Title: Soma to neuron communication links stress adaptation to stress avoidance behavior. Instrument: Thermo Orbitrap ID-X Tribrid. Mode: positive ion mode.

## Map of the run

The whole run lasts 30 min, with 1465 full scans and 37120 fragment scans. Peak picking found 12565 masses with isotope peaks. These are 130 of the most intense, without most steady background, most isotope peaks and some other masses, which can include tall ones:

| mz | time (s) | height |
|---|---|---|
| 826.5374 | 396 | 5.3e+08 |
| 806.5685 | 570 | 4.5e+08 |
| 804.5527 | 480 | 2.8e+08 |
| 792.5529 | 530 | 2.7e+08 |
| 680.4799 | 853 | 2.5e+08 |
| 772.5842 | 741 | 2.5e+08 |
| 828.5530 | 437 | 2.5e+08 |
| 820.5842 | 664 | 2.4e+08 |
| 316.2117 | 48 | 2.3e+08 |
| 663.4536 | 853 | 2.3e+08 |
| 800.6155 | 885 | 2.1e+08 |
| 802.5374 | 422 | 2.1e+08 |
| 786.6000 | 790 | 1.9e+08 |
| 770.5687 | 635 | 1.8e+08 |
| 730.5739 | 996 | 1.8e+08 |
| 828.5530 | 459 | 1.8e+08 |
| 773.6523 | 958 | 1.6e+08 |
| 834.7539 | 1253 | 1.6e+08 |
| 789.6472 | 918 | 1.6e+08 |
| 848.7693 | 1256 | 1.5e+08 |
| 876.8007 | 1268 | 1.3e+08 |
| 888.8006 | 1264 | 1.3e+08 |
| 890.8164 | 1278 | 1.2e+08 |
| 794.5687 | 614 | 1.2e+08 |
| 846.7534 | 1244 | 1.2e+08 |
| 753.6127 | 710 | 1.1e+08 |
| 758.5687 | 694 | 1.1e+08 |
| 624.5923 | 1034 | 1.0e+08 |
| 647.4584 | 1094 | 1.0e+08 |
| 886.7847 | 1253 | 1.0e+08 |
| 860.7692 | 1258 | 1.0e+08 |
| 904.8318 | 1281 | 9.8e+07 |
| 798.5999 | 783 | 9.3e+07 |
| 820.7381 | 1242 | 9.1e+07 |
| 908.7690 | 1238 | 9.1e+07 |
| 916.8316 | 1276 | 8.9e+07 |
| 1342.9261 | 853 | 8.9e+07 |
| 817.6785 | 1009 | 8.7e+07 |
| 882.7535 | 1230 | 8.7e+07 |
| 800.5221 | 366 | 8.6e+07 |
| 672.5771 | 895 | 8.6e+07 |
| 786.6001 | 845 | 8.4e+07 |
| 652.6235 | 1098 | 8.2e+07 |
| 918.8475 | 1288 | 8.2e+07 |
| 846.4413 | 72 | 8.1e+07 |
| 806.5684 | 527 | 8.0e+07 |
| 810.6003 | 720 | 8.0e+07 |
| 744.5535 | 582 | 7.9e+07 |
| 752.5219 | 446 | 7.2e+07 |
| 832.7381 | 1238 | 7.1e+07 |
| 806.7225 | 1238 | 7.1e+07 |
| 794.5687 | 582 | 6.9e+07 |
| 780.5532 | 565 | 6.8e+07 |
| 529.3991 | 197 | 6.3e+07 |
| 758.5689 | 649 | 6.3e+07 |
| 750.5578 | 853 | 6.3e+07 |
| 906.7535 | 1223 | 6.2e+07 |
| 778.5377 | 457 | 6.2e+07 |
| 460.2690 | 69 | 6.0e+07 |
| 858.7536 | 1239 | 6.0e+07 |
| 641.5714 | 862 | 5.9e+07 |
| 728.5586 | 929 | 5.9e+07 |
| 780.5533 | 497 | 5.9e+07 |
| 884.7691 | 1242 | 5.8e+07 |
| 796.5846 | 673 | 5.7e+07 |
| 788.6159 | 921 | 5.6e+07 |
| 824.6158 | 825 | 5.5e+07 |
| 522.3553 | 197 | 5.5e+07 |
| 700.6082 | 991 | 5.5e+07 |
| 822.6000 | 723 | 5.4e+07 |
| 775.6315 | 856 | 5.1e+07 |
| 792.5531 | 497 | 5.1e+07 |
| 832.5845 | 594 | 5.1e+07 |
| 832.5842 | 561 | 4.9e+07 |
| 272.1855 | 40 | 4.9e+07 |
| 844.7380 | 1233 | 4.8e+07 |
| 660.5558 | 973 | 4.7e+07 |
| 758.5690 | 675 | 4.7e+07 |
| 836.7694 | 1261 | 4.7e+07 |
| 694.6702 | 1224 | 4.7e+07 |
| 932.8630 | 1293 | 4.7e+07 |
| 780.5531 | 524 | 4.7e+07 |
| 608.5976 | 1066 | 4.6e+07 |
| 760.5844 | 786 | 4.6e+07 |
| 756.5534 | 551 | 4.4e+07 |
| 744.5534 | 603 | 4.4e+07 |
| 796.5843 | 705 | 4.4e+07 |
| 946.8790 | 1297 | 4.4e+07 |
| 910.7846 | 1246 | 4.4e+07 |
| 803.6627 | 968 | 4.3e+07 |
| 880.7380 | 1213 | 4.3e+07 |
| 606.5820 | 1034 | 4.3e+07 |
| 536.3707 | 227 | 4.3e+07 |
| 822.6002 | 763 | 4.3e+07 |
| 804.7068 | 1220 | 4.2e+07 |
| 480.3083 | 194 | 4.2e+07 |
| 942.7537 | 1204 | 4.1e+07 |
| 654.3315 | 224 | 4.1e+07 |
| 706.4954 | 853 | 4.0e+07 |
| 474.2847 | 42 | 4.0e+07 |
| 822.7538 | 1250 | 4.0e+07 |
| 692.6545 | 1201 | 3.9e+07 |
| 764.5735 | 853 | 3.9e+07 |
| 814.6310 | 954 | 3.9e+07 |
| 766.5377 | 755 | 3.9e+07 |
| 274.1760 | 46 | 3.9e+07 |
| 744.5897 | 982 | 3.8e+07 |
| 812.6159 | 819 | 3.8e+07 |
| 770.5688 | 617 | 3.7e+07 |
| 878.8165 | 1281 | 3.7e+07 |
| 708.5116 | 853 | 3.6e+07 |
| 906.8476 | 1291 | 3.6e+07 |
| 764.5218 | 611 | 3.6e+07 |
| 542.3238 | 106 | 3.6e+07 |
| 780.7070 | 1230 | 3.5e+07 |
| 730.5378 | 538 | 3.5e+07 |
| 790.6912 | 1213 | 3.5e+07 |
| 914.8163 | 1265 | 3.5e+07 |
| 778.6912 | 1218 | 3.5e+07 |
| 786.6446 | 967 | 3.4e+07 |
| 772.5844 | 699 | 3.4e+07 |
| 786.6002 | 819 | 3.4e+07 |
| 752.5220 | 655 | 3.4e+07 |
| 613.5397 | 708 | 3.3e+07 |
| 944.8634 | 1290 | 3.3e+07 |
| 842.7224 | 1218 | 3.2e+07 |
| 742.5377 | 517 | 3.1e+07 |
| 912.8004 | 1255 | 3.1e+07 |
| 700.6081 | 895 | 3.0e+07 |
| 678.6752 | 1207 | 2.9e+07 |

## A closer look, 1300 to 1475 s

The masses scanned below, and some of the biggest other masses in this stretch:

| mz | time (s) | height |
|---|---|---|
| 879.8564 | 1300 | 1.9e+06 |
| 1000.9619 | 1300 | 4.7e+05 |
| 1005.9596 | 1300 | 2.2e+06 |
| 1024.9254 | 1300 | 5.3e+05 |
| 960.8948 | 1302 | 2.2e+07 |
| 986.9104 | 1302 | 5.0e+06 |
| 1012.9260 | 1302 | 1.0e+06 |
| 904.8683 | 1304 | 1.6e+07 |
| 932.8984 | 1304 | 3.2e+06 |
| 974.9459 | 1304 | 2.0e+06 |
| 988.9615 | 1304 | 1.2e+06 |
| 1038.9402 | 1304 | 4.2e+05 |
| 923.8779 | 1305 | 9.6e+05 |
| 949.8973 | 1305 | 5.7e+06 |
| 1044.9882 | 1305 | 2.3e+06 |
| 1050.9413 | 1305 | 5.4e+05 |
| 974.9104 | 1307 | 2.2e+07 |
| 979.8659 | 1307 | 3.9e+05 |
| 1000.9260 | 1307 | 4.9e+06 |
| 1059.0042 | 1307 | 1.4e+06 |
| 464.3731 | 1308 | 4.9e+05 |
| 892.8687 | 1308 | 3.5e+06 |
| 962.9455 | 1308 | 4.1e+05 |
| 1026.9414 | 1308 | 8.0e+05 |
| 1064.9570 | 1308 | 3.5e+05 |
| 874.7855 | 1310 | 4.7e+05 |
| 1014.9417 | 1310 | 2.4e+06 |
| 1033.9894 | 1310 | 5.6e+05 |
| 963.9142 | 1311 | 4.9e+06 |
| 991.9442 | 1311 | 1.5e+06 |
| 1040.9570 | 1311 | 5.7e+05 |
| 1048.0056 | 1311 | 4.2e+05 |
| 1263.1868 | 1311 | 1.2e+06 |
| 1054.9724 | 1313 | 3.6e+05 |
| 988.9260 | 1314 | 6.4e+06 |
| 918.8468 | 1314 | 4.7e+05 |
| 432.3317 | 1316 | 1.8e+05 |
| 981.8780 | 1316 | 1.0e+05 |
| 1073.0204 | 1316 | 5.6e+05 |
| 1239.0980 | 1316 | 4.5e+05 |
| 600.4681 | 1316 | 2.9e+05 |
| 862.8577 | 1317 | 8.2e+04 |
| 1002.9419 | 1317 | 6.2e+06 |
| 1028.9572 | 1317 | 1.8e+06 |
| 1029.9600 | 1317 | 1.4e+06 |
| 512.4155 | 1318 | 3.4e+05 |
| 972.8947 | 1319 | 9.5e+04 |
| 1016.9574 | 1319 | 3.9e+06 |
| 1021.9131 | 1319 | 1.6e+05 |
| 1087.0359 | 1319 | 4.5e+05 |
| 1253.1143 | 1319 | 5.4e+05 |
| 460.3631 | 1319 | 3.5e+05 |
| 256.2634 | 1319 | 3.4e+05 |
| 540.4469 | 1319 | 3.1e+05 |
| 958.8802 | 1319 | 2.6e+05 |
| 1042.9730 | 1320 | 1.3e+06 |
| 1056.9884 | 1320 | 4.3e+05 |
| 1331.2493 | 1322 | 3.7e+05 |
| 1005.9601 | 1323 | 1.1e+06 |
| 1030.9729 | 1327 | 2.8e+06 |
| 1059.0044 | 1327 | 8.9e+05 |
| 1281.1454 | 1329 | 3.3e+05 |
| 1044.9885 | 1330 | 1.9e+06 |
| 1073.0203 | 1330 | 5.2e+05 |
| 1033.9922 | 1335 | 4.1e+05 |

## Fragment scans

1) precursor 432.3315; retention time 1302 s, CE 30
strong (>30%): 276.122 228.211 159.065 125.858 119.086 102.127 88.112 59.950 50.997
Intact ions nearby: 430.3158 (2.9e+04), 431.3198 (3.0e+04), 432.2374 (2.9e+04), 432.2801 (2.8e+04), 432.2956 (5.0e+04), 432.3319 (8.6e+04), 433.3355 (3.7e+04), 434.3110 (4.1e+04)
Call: Tentative composition C23H46NO6+. This scan alone may not settle the call. The spectrum may be mixed.
Peak assignments: m/z 119.086 C9H11+ | m/z 159.065 C7H11O4+

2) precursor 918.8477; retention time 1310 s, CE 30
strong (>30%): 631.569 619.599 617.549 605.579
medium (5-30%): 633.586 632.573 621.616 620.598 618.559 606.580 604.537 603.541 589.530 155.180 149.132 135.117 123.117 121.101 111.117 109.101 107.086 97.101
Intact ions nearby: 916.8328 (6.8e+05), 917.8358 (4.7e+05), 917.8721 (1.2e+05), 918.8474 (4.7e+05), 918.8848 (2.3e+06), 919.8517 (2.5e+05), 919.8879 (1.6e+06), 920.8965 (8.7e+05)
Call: Tentative composition C58H112NO6+. The spectrum may be mixed.

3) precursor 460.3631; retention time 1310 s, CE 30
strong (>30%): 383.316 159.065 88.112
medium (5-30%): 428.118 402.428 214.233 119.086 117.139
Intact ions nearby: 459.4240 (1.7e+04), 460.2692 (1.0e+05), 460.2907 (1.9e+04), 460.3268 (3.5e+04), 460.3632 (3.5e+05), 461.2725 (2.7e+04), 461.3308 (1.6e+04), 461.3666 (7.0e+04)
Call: The ion is C25H50NO6+.
Peak assignments: m/z 119.086 C9H11+ | m/z 159.065 C7H11O4+ | m/z 383.316 C23H43O4+

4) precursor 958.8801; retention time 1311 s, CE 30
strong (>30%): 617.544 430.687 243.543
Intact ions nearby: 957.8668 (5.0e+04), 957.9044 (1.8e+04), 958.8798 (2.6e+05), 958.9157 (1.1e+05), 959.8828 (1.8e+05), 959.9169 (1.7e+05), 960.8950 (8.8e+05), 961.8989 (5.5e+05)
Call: Tentative composition C61H116NO6+. This scan alone may not settle the call. Much of the strong signal is not assigned to this ion.

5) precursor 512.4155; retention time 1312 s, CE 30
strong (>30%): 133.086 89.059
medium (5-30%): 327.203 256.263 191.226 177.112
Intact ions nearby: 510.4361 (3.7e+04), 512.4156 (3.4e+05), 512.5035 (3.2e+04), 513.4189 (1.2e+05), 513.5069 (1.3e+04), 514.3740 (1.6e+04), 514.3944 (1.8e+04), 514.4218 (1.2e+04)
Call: C26H58NO8+; most likely C26H54O8 as [M+NH4]+. No structure assigned.
Peak assignments: m/z 89.059 C4H9O2+ | m/z 133.086 C6H13O3+ | m/z 177.112 C8H17O4+ | m/z 256.263 C16H34NO+

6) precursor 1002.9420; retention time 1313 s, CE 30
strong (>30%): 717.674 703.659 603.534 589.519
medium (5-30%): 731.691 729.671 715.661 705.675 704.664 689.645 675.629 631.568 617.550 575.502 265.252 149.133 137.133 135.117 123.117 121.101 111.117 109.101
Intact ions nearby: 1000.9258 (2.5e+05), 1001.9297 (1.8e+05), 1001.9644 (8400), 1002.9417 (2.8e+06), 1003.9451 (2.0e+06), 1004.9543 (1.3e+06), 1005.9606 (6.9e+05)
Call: triacylglycerol; TG 61:2; C64H120O6; [M+NH4]+.
Peak assignments: m/z 109.101 C8H13+ | m/z 111.117 C8H15+ | m/z 121.101 C9H13+ | m/z 123.117 C9H15+ | m/z 135.117 C10H15+ | m/z 137.133 C10H17+ | m/z 149.133 C11H17+ | m/z 265.252 C18H33O+ | m/z 575.502 C37H67O4+ | m/z 589.519 C38H69O4+ | m/z 603.534 C39H71O4+ | m/z 617.550 C40H73O4+ | m/z 675.629 C44H83O4+ | m/z 689.645 C45H85O4+ | m/z 703.659 C46H87O4+ | m/z 705.675 C46H89O4+ | m/z 717.674 C47H89O4+ | m/z 731.691 C48H91O4+

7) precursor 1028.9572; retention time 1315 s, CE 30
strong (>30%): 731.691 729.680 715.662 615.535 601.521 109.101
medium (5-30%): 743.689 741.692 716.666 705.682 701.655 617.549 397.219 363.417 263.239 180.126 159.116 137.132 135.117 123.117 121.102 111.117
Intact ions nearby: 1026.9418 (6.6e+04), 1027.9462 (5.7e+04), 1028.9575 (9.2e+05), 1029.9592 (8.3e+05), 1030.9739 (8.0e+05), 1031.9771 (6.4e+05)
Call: C66H126NO6+; most likely C66H122O6 as [M+NH4]+. No structure assigned.

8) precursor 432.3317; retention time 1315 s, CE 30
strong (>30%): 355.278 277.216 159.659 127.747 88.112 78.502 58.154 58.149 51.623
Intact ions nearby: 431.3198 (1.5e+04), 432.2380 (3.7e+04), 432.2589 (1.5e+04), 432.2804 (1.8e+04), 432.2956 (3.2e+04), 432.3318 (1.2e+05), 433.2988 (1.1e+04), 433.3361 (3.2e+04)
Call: The ion is C23H46NO6+. This scan alone may not settle the call. Much of the strong signal is not assigned to this ion.

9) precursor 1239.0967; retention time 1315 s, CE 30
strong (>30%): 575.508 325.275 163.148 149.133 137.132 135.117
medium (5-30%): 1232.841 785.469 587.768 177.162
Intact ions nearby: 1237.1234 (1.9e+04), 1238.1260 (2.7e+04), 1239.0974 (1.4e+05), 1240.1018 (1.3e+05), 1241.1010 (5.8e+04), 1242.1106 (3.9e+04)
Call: By mass alone: 163.148 C12H19+, 137.132 C10H17+, 135.117 C10H15+. No confident formula. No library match.

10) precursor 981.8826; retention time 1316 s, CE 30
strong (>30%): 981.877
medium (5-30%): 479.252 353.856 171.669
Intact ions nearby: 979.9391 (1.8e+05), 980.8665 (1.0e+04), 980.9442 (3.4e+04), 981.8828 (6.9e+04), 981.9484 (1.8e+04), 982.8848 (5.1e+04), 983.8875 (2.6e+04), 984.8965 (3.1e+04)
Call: The ion is C62H118NaO6+. This ion alone may not settle the call.

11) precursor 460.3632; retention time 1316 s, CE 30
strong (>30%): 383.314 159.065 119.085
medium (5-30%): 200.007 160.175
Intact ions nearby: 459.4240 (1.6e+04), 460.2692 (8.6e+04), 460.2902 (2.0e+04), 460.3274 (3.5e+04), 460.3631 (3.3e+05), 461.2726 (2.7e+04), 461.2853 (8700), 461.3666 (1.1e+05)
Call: Tentative composition C25H50NO6+.
Peak assignments: m/z 119.085 C9H11+ | m/z 159.065 C7H11O4+ | m/z 383.314 C23H43O4+

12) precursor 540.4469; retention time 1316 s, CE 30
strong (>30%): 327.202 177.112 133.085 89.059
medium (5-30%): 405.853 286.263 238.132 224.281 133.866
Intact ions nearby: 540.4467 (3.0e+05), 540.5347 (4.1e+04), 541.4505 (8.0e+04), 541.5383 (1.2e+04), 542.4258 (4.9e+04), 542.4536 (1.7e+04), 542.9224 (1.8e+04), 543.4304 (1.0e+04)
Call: [M+NH4]+ of C28H58O8; a weak lead is CCCCCCCCCCCCCCOCCOCCOCCOCCOCCOCCOCCO or something close to it.

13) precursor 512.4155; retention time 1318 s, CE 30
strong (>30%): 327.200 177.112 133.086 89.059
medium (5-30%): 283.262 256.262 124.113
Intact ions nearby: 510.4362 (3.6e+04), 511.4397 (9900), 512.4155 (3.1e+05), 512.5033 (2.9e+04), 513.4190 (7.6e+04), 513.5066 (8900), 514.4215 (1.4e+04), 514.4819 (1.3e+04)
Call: C26H58NO8+; most likely C26H54O8 as [M+NH4]+. No structure assigned.
Peak assignments: m/z 89.059 C4H9O2+ | m/z 133.086 C6H13O3+ | m/z 177.112 C8H17O4+ | m/z 256.262 C16H34NO+ | m/z 327.200 C14H31O8+

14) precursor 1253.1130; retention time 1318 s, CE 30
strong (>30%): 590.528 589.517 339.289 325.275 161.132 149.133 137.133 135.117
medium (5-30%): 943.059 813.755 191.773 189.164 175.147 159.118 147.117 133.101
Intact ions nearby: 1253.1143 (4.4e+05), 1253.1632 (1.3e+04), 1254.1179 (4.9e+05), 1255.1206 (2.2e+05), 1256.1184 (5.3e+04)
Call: By mass alone: 161.132 C12H17+, 133.101 C10H13+. No confident formula. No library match.

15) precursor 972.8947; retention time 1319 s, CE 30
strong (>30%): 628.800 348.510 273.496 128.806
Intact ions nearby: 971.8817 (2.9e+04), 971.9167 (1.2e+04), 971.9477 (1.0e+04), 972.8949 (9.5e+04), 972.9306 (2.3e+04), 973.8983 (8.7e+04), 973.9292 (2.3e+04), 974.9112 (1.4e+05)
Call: Tentative composition C62H118NO6+. This scan alone may not settle the call. Much of the strong signal is not assigned to this ion.

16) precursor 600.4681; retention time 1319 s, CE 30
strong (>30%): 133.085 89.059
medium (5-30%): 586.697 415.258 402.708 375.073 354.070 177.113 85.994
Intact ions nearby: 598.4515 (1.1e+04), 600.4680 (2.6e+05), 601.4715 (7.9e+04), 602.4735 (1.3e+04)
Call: [M+NH4]+ of C30H62O10; a weak lead is Polidocanol, CCCCCCCCCCCCOCCOCCOCCOCCOCCOCCOCCOCCOCCO or something close to it. Likely class: Organooxygen compounds.
Peak assignments: m/z 89.059 C4H9O2+ | m/z 133.085 C6H13O3+ | m/z 177.113 C8H17O4+

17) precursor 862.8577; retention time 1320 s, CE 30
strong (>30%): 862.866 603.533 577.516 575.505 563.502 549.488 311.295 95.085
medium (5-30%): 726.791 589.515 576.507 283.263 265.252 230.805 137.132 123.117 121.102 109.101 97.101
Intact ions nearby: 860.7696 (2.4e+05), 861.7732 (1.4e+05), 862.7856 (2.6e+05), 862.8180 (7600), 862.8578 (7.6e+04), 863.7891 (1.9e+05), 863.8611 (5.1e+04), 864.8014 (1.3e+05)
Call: By mass alone: 137.132 C10H17+, 123.117 C9H15+, 109.101 C8H13+, 97.101 C7H13+, 95.085 C7H11+. No confident formula. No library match. The spectrum may be mixed.

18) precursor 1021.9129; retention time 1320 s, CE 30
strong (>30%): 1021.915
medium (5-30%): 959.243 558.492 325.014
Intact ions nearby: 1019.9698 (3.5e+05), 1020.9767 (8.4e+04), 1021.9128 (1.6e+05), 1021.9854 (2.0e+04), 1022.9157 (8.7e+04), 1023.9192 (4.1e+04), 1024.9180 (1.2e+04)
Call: The ion is C65H122NaO6+. This ion alone may not settle the call.

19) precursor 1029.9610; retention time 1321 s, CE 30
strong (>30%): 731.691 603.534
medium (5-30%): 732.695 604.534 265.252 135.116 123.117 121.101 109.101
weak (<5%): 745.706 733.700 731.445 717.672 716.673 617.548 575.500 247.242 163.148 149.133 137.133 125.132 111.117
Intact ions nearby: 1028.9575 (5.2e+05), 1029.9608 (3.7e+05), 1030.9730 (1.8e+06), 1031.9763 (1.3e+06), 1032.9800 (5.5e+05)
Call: Tentative composition C66H126NO6+.

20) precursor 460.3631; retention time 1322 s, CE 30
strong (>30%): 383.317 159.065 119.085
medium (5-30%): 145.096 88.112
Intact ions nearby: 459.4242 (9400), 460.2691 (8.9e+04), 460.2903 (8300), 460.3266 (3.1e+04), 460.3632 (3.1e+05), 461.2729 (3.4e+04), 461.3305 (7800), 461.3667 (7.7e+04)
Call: The ion is C25H50NO6+.
Peak assignments: m/z 119.085 C9H11+ | m/z 159.065 C7H11O4+

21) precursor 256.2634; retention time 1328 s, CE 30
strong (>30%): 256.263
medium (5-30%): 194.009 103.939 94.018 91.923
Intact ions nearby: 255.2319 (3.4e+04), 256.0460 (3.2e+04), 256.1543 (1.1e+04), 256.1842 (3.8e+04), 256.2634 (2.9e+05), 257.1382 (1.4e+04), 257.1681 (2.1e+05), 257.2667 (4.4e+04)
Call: Tentative composition C16H34NO+.

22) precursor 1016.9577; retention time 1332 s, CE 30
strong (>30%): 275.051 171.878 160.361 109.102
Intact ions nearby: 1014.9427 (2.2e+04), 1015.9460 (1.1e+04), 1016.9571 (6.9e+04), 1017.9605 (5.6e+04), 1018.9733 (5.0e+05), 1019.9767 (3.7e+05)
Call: Tentative composition C65H126NO6+. Much of the strong signal is not assigned to this ion.

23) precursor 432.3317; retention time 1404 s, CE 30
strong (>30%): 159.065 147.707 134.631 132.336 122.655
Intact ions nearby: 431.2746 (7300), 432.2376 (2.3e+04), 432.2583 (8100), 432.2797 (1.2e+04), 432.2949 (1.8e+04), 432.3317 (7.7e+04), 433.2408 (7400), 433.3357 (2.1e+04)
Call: Tentative composition C23H46NO6+. This scan alone may not settle the call. Much of the strong signal is not assigned to this ion.

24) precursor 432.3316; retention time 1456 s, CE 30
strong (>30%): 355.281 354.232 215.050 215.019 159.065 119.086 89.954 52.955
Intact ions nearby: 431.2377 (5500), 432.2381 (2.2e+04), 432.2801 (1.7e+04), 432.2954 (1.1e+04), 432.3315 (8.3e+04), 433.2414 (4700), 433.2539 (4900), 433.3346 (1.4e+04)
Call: The ion is C23H46NO6+. This scan alone may not settle the call. Much of the strong signal is not assigned to this ion.

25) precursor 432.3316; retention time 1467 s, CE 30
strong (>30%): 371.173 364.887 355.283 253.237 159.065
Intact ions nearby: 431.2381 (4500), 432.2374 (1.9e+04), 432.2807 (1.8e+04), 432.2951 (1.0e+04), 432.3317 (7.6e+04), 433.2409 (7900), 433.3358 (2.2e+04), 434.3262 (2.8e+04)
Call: The ion is C23H46NO6+. This scan alone may not settle the call.

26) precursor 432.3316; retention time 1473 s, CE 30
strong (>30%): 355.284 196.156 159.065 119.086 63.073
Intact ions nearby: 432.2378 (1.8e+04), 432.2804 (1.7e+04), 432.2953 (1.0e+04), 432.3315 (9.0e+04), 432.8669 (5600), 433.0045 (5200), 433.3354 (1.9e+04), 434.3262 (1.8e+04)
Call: Tentative composition C23H46NO6+.
Peak assignments: m/z 119.086 C9H11+ | m/z 159.065 C7H11O4+ | m/z 355.284 C21H39O4+

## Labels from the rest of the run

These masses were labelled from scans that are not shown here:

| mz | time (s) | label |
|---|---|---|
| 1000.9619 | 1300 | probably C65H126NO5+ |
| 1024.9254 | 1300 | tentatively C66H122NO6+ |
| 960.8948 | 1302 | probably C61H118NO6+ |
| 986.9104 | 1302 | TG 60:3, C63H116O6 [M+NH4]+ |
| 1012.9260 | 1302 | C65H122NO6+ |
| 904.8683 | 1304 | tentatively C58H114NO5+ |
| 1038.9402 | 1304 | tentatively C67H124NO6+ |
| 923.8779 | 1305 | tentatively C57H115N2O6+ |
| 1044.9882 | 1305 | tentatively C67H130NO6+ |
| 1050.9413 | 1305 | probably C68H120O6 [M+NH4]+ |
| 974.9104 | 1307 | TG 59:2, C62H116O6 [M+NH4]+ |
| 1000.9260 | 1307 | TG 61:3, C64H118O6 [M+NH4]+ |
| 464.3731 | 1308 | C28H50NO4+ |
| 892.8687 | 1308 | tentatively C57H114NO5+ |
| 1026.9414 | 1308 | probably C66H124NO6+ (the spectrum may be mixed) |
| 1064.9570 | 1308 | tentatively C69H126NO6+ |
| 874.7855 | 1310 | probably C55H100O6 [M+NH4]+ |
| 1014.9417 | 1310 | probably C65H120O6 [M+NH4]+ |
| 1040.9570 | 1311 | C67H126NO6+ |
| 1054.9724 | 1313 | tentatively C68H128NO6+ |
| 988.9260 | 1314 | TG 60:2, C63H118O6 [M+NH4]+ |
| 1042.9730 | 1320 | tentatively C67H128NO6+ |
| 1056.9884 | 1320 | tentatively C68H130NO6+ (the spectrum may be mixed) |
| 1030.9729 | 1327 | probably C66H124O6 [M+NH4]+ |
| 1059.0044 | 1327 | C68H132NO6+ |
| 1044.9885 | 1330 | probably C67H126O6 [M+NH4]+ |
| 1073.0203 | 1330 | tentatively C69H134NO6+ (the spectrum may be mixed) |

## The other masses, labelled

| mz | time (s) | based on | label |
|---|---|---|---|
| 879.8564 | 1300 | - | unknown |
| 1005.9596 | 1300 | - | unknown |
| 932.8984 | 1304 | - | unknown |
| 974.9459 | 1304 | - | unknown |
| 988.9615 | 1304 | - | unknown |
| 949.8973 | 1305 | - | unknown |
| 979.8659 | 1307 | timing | probably [M+Na]+ of the molecule that gives 974.9104 (TG 59:2) |
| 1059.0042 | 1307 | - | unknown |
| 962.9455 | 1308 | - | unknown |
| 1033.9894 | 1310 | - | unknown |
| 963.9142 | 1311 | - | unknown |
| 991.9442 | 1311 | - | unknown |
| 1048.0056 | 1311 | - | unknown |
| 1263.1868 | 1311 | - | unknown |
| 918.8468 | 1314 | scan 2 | tentatively C58H112NO6+ (the spectrum may be mixed) |
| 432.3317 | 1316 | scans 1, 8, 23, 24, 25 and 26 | tentatively C23H46NO6+ (the spectrum may be mixed) |
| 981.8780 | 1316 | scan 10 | probably C62H118NaO6+ |
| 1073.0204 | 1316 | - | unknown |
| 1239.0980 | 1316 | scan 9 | unknown |
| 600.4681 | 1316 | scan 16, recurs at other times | tentatively Polidocanol or an isomer, C30H62O10 [M+NH4]+, usually a lab contaminant (perhaps background, or a peak's tail) |
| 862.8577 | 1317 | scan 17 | unknown |
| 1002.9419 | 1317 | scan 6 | TG 61:2, C64H120O6 [M+NH4]+ |
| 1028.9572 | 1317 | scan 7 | probably C66H122O6 [M+NH4]+ |
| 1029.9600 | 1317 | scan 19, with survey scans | probably an isotope peak of 1028.9572 |
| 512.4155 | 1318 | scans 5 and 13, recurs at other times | probably C26H54O8 [M+NH4]+ (perhaps background, or a peak's tail) |
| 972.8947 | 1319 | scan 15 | tentatively C62H118NO6+ (the spectrum may be mixed) |
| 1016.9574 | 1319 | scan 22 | tentatively C65H126NO6+ (the spectrum may be mixed) |
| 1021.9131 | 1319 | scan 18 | probably C65H122NaO6+ |
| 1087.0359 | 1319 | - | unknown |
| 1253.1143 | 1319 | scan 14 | unknown |
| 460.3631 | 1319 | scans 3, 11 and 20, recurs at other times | C25H50NO6+ (perhaps background, or a peak's tail) |
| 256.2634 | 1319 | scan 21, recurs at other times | tentatively C16H34NO+ (perhaps background, or a peak's tail) |
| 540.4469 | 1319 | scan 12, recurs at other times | tentatively CCCCCCCCCCCCCCOCCOCCOCCOCCOCCOCCOCCO or an isomer, C28H58O8 [M+NH4]+, usually a lab contaminant (perhaps background, or a peak's tail) |
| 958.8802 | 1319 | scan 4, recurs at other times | tentatively C61H116NO6+ (the spectrum may be mixed) (perhaps background, or a peak's tail) |
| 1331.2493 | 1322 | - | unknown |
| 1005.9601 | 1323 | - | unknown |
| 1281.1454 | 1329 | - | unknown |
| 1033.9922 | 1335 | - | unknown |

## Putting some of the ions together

- At 1307 s, 2 masses probably come from one molecule, TG 59:2 (C62H116O6): 974.9104 [M+NH4]+ and 979.8659 [M+Na]+.